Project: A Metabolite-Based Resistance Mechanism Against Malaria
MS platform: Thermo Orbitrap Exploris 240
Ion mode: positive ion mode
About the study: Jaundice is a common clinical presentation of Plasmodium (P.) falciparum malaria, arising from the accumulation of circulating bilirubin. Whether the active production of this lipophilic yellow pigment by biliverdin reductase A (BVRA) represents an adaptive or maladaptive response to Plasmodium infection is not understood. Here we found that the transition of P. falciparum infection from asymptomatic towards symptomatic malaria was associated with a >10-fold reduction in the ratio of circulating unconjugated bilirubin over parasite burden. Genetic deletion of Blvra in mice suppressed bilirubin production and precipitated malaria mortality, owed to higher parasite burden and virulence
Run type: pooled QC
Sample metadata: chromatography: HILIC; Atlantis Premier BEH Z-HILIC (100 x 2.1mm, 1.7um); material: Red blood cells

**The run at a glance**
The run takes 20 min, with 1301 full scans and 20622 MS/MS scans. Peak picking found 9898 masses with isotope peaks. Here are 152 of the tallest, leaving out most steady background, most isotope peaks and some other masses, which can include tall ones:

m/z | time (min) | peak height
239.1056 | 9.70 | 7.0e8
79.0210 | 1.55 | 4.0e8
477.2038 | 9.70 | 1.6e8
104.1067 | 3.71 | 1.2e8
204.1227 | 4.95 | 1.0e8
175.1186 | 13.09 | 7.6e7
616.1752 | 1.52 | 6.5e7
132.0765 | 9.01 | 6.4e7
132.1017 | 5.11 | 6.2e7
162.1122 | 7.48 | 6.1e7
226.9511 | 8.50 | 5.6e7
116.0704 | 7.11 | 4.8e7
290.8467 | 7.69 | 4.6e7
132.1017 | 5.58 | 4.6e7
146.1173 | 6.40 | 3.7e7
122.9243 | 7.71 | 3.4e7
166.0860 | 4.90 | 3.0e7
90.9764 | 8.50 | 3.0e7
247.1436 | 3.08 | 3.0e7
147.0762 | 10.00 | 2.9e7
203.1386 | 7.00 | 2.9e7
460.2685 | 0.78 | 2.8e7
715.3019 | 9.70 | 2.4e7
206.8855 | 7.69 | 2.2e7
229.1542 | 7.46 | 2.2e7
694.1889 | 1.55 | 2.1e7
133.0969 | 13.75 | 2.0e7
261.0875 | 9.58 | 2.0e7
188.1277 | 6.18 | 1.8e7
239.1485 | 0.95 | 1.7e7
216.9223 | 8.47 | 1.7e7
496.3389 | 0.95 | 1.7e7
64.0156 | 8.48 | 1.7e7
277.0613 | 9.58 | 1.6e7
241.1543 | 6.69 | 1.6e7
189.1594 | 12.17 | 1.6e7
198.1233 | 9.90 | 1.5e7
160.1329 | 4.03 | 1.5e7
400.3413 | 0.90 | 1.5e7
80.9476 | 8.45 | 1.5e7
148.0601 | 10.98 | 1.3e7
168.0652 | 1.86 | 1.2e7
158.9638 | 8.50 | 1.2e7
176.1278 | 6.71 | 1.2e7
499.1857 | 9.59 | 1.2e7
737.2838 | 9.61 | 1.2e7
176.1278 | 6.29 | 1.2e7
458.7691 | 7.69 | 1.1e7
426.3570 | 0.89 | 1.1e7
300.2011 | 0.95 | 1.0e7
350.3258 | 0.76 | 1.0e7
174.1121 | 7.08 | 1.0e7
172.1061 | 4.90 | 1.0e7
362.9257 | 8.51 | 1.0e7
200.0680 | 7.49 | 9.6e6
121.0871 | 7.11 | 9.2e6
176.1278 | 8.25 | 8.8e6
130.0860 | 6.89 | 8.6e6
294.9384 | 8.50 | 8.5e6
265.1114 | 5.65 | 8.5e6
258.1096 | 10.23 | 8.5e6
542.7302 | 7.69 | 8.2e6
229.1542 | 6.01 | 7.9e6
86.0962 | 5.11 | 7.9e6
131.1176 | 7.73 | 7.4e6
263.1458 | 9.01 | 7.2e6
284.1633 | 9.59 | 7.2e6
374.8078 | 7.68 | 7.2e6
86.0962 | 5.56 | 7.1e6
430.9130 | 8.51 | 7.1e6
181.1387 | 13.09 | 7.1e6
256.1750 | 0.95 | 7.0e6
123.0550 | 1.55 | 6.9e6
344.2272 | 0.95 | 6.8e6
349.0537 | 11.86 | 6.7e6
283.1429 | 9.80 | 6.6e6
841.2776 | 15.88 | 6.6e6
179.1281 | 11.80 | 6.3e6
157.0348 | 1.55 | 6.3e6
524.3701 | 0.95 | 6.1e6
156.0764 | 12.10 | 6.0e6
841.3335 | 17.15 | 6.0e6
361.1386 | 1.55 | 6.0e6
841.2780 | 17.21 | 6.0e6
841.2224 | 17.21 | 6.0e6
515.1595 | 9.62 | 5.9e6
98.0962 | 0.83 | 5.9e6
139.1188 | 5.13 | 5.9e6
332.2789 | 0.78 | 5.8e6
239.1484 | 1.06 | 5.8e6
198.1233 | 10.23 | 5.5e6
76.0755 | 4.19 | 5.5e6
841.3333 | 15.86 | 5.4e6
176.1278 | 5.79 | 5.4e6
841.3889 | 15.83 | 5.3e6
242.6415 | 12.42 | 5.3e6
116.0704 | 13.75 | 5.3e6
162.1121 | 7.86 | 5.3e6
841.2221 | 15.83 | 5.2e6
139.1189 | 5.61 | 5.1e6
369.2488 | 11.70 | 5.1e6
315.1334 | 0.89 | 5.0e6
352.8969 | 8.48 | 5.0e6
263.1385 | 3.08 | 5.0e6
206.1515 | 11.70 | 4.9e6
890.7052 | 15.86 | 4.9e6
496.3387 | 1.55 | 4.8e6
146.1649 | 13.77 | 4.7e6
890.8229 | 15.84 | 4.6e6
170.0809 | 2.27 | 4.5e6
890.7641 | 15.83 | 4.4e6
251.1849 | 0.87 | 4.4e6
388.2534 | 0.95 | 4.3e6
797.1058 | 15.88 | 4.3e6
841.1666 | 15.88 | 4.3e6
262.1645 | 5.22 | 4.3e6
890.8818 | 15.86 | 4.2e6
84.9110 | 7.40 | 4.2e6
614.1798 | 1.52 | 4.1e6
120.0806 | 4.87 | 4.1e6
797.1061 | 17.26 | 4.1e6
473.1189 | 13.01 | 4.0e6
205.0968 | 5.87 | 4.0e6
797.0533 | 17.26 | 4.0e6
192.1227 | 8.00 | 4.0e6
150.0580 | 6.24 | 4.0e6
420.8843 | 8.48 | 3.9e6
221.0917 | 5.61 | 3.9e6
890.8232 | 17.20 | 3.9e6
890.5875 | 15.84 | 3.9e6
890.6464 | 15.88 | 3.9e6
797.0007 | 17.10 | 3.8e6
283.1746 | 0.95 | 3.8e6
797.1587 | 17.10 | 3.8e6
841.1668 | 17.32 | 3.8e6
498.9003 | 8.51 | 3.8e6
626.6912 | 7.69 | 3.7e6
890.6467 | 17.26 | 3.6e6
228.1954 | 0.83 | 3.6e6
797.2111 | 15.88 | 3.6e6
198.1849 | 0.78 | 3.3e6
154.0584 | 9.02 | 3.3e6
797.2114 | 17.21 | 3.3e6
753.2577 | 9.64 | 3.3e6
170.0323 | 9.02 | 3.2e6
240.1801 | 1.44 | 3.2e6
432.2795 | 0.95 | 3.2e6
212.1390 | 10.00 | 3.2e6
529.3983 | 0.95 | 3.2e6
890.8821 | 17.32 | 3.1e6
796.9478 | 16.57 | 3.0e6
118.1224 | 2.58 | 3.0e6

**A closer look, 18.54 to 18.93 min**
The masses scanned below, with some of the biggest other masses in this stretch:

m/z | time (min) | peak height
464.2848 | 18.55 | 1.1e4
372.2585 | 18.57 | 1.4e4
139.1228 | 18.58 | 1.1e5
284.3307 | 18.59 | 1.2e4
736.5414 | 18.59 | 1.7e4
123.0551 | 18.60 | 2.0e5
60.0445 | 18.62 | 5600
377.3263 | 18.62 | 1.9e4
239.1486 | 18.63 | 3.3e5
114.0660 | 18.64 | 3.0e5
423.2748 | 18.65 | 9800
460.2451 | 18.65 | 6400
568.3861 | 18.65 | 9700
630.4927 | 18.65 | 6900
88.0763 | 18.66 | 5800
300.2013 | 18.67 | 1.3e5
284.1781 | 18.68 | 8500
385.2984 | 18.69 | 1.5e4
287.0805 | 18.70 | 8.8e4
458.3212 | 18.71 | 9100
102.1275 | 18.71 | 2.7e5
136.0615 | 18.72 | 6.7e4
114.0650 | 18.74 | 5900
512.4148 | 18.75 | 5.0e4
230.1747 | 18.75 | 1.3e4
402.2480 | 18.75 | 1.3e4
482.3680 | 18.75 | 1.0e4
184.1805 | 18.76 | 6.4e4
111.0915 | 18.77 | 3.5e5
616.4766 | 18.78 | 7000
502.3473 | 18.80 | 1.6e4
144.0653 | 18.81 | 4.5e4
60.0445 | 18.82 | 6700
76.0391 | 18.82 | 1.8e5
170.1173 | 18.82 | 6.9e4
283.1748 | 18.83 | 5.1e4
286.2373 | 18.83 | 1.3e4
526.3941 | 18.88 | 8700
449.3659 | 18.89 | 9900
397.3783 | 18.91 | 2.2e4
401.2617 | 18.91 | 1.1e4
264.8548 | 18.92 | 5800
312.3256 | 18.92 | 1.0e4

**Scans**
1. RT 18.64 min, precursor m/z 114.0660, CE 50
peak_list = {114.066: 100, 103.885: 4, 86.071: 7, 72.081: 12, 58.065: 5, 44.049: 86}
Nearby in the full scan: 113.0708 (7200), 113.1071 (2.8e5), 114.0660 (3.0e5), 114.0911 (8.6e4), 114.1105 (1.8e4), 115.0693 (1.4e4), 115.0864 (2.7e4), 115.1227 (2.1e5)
[M+H]+ of C4H7N3O, probably Creatinine, CN1CC(=O)NC1=N. Likely class: Carboxylic acids and derivatives.
Candidates for C4H7N3O [M+H]+, with the chance of each: 87% Creatinine, CN1CC(=O)NC1=N | 13% other
Peak formulas, by exact mass: 114.066: C4H8N3O+ precursor | 86.071: C3H8N3+ (loss of CO) | 58.065: C3H8N+ (loss of CN2O) | 44.049: C2H6N+ (loss of C2H2N2O)

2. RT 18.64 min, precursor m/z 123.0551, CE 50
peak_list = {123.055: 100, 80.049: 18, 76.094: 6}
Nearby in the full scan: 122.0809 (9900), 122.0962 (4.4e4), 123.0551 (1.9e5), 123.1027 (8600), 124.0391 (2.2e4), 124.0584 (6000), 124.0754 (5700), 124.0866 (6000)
C6H7N2O+; most likely C6H6N2O as [M+H]+. No structure assigned. This scan alone may not settle the call.
Candidates for C6H6N2O [M+H]+, with the chance of each: 39% Nicotinamide, NC(=O)c1cccnc1 | 9% Isonicotinamide, NC(=O)c1ccncc1 | 4% 4H-pyrrolo[1,2-e][1,2,5]oxadiazine, C1=NOc2cccn2C1 | 48% other
Peak formulas, by exact mass: 123.055: C6H7N2O+ precursor | 80.049: C5H6N+ (loss of HNCO)

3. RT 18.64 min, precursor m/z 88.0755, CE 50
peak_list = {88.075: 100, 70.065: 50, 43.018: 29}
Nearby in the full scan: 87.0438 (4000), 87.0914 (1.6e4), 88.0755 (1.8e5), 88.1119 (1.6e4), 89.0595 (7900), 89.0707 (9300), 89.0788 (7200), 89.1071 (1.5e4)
C4H10NO+; most likely C4H9NO as [M+H]+. No structure assigned.
Candidates for C4H9NO [M+H]+, with the chance of each: 12% Dimethylacetamide, CC(=O)N(C)C | 7% 3-aminobutan-2-one, CC(=O)C(C)N | 4% pyrrolidin-3-ol, OC1CCNC1 | 3% 2-(1-Aziridinyl)ethanol, OCCN1CC1 | 74% other
Peak formulas, by exact mass: 88.075: C4H10NO+ precursor | 70.065: C4H8N+ (loss of H2O) | 43.018: C2H3O+ (loss of C2H7N)

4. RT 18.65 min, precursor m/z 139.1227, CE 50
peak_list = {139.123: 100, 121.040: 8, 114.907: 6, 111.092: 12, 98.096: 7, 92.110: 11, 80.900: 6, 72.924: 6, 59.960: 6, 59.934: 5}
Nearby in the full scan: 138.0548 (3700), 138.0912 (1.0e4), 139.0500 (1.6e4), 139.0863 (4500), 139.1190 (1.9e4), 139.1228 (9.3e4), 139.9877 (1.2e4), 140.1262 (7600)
Tentative composition C8H15N2+.

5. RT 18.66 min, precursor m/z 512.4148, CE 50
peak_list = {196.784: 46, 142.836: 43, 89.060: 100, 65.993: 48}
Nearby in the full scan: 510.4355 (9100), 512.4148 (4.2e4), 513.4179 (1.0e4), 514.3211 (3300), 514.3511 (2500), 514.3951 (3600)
Tentative composition C26H58NO8+. Some main peaks are unassigned, so the spectrum may be mixed.

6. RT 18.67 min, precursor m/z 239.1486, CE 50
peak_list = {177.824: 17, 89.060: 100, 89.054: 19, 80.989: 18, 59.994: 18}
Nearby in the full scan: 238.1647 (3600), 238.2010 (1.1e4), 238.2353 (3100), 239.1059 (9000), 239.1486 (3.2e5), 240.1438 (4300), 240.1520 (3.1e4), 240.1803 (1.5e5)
C10H23O6+; most likely C10H22O6 as [M+H]+. No structure assigned.
Candidates for C10H22O6 [M+H]+, with the chance of each: 46% pentaethylene glycol, OCCOCCOCCOCCOCCO | 54% other
Peak formulas, by exact mass: 89.060: C4H9O2+ (loss of C6H14O4)

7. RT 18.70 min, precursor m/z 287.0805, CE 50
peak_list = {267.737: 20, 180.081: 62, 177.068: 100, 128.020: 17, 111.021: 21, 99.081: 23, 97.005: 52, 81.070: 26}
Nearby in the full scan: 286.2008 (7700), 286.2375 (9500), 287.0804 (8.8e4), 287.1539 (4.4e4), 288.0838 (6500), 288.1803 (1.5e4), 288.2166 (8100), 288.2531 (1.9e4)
Tentative composition C9H21O6P2+.
Candidates for C9H20O6P2 [M+H]+, with the chance of each: 27% CCC1(COP(C)(=O)OC)COP(C)(=O)OC1 | 73% other
Peak formulas, by exact mass: 177.068: C7H14O3P+ (loss of C2H7O3P) | 111.021: C2H8O3P+ (loss of C7H13O3P) | 99.081: C6H11O+ (loss of C3H10O5P2) | 97.005: CH6O3P+ (loss of C8H15O3P) | 81.070: C6H9+

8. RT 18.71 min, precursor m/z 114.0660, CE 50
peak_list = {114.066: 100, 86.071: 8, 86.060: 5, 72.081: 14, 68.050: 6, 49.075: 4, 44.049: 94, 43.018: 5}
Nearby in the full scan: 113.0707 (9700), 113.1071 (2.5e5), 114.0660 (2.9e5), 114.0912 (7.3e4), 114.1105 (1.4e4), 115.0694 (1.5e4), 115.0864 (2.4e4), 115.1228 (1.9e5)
[M+H]+ of C4H7N3O, probably Creatinine, CN1CC(=O)NC1=N. Likely class: Carboxylic acids and derivatives.
Candidates for C4H7N3O [M+H]+, with the chance of each: 87% Creatinine, CN1CC(=O)NC1=N | 13% other
Peak formulas, by exact mass: 114.066: C4H8N3O+ precursor | 86.071: C3H8N3+ (loss of CO) | 44.049: C2H6N+ (loss of C2H2N2O) | 43.018: C2H3O+ (loss of C2H5N3)

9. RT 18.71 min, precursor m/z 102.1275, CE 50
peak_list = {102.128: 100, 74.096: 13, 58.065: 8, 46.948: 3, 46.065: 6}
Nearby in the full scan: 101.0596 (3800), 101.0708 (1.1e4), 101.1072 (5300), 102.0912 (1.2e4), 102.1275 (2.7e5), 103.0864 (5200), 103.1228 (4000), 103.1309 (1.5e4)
[M+H]+ of C6H15N, probably Triethylamine, CCN(CC)CC. Likely class: Organonitrogen compounds.
Candidates for C6H15N [M+H]+, with the chance of each: 71% Triethylamine, CCN(CC)CC | 29% other
Peak formulas, by exact mass: 102.128: C6H16N+ precursor | 74.096: C4H12N+ (loss of C2H4) | 58.065: C3H8N+ (loss of C3H8) | 46.065: C2H8N+ (loss of C4H8)

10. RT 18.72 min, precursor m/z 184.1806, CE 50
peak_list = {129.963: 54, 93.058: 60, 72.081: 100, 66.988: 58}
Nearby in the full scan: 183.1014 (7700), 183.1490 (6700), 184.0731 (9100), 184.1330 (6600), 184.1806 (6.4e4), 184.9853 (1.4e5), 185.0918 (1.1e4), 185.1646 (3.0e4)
Composition C10H22N3+; not identified further. This scan alone may not settle the call.
Peak formulas, by exact mass: 93.058: C6H7N+• | 72.081: C4H10N+ (loss of C6H12N2)

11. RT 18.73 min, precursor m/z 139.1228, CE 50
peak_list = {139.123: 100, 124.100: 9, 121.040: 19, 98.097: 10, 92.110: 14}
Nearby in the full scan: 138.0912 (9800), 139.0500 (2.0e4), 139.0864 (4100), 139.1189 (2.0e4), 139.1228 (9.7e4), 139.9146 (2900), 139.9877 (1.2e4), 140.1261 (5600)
Tentative composition C8H15N2+.

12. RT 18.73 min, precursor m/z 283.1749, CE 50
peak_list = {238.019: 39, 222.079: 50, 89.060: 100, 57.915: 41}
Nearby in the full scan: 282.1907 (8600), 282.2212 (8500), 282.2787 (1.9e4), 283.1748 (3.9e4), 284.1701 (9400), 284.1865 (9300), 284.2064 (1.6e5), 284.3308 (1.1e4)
Tentative composition C12H27O7+. Some main peaks are unassigned, so the spectrum may be mixed.

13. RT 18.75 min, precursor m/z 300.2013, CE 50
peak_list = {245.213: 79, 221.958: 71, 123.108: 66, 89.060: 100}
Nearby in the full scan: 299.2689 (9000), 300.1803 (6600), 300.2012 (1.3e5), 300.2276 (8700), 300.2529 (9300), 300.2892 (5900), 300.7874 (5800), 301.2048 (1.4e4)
Tentative composition C12H30NO7+. Another ion of the same compound would help confirm this. Some main peaks are unassigned, so the spectrum may be mixed.

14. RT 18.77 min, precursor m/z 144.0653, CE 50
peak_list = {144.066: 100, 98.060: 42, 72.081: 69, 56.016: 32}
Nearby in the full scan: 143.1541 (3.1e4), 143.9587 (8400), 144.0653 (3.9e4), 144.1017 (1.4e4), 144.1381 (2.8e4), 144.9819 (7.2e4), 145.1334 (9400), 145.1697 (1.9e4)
C6H10NO3+; most likely C6H9NO3 as [M+H]+. No structure assigned. Likely class: Carboxylic acids and derivatives. The spectrum may be mixed.
Candidates for C6H9NO3 [M+H]+, with the chance of each: 32% Trimethadione, CN1C(=O)OC(C)(C)C1=O | 3% 3-amino-4-ethyloxolane-2,5-dione, CCC1C(=O)OC(=O)C1N | 65% other
Peak formulas, by exact mass: 144.066: C6H10NO3+ precursor | 98.060: C5H8NO+ (loss of CH2O2) | 72.081: C4H10N+ (loss of C2O3)

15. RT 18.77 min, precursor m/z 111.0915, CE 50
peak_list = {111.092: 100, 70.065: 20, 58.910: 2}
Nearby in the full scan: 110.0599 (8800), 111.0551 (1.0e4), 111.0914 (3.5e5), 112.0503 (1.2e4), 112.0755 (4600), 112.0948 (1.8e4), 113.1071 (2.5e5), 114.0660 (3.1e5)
Composition C6H11N2+; not identified further. This scan alone may not settle the call.
Peak formulas, by exact mass: 111.092: C6H11N2+ precursor | 70.065: C4H8N+ (loss of C2H3N)

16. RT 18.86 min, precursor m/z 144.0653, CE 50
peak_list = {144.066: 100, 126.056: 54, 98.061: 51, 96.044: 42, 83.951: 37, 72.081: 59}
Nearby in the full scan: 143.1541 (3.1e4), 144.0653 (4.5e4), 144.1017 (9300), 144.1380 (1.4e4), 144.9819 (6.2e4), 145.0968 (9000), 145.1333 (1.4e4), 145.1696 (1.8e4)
C6H10NO3+; most likely C6H9NO3 as [M+H]+. No structure assigned.
Candidates for C6H9NO3 [M+H]+, with the chance of each: 28% 5,6-dimethylmorpholine-2,3-dione, CC1NC(=O)C(=O)OC1C | 3% 3-amino-2-(2-hydroxyethyl)-2H-furan-5-one, NC1=CC(=O)OC1CCO | 69% other
Peak formulas, by exact mass: 144.066: C6H10NO3+ precursor | 126.056: C6H8NO2+ (loss of H2O) | 98.061: C5H8NO+ (loss of CH2O2) | 96.044: C5H6NO+ (loss of CH4O2) | 72.081: C4H10N+ (loss of C2O3)

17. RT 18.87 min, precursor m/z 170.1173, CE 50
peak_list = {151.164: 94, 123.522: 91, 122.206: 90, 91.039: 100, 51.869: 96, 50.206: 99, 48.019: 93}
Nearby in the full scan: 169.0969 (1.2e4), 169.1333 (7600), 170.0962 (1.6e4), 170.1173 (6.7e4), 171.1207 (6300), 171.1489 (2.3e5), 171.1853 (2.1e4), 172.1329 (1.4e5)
Composition C9H16NO2+; not identified further. Some main peaks are unassigned, so the spectrum may be mixed.

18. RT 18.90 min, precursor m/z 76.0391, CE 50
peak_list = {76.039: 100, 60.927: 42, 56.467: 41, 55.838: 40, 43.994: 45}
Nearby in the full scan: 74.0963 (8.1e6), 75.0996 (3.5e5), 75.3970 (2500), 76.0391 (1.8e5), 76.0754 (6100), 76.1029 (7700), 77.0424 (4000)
Tentative composition C2H6NO2+. This scan alone may not settle the call. Some main peaks are unassigned, so the spectrum may be mixed.

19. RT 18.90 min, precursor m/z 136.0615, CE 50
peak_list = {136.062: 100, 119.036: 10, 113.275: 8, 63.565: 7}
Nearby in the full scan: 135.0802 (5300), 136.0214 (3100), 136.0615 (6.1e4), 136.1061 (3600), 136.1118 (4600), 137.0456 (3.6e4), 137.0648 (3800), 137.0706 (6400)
Composition C5H6N5+; not identified further. This scan alone may not settle the call.

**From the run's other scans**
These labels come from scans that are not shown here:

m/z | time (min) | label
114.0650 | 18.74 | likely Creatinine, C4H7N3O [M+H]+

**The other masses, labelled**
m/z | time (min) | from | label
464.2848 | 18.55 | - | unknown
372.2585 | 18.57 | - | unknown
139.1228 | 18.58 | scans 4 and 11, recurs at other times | tentatively C8H15N2+ (perhaps background, or a peak's tail)
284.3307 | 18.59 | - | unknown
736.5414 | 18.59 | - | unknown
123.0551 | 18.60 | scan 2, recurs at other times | probably C6H6N2O [M+H]+ (perhaps background, or a peak's tail)
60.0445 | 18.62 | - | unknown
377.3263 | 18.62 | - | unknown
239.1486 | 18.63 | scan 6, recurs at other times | probably C10H22O6 [M+H]+ (perhaps background, or a peak's tail)
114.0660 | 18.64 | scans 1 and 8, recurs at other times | likely Creatinine, C4H7N3O [M+H]+ (perhaps background, or a peak's tail)
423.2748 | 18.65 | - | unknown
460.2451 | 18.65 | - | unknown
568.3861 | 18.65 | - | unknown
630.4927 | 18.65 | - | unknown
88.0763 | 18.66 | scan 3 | probably C4H9NO [M+H]+
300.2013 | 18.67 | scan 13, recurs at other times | tentatively C12H30NO7+ (the spectrum may be mixed) (perhaps background, or a peak's tail)
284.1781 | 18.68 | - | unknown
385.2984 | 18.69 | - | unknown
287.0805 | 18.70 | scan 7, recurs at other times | tentatively C9H21O6P2+ (perhaps background, or a peak's tail)
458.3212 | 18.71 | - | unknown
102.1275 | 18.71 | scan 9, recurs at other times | likely Triethylamine, C6H15N [M+H]+, usually a lab contaminant (perhaps background, or a peak's tail)
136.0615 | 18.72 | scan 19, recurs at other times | probably C5H6N5+ (perhaps background, or a peak's tail)
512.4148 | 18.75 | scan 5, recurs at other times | tentatively C26H58NO8+ (the spectrum may be mixed) (perhaps background, or a peak's tail)
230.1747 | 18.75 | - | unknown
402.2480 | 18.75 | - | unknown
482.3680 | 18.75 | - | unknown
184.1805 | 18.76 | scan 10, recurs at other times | probably C10H22N3+ (perhaps background, or a peak's tail)
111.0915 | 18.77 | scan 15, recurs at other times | probably C6H11N2+ (perhaps background, or a peak's tail)
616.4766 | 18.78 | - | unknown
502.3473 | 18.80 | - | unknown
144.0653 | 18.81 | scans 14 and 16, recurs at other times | probably C6H9NO3 [M+H]+ (the spectrum may be mixed) (perhaps background, or a peak's tail)
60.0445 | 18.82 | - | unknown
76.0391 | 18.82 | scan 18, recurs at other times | tentatively C2H6NO2+ (the spectrum may be mixed) (perhaps background, or a peak's tail)
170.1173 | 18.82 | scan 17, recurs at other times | probably C9H16NO2+ (the spectrum may be mixed) (perhaps background, or a peak's tail)
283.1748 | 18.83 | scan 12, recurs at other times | tentatively C12H27O7+ (the spectrum may be mixed) (perhaps background, or a peak's tail)
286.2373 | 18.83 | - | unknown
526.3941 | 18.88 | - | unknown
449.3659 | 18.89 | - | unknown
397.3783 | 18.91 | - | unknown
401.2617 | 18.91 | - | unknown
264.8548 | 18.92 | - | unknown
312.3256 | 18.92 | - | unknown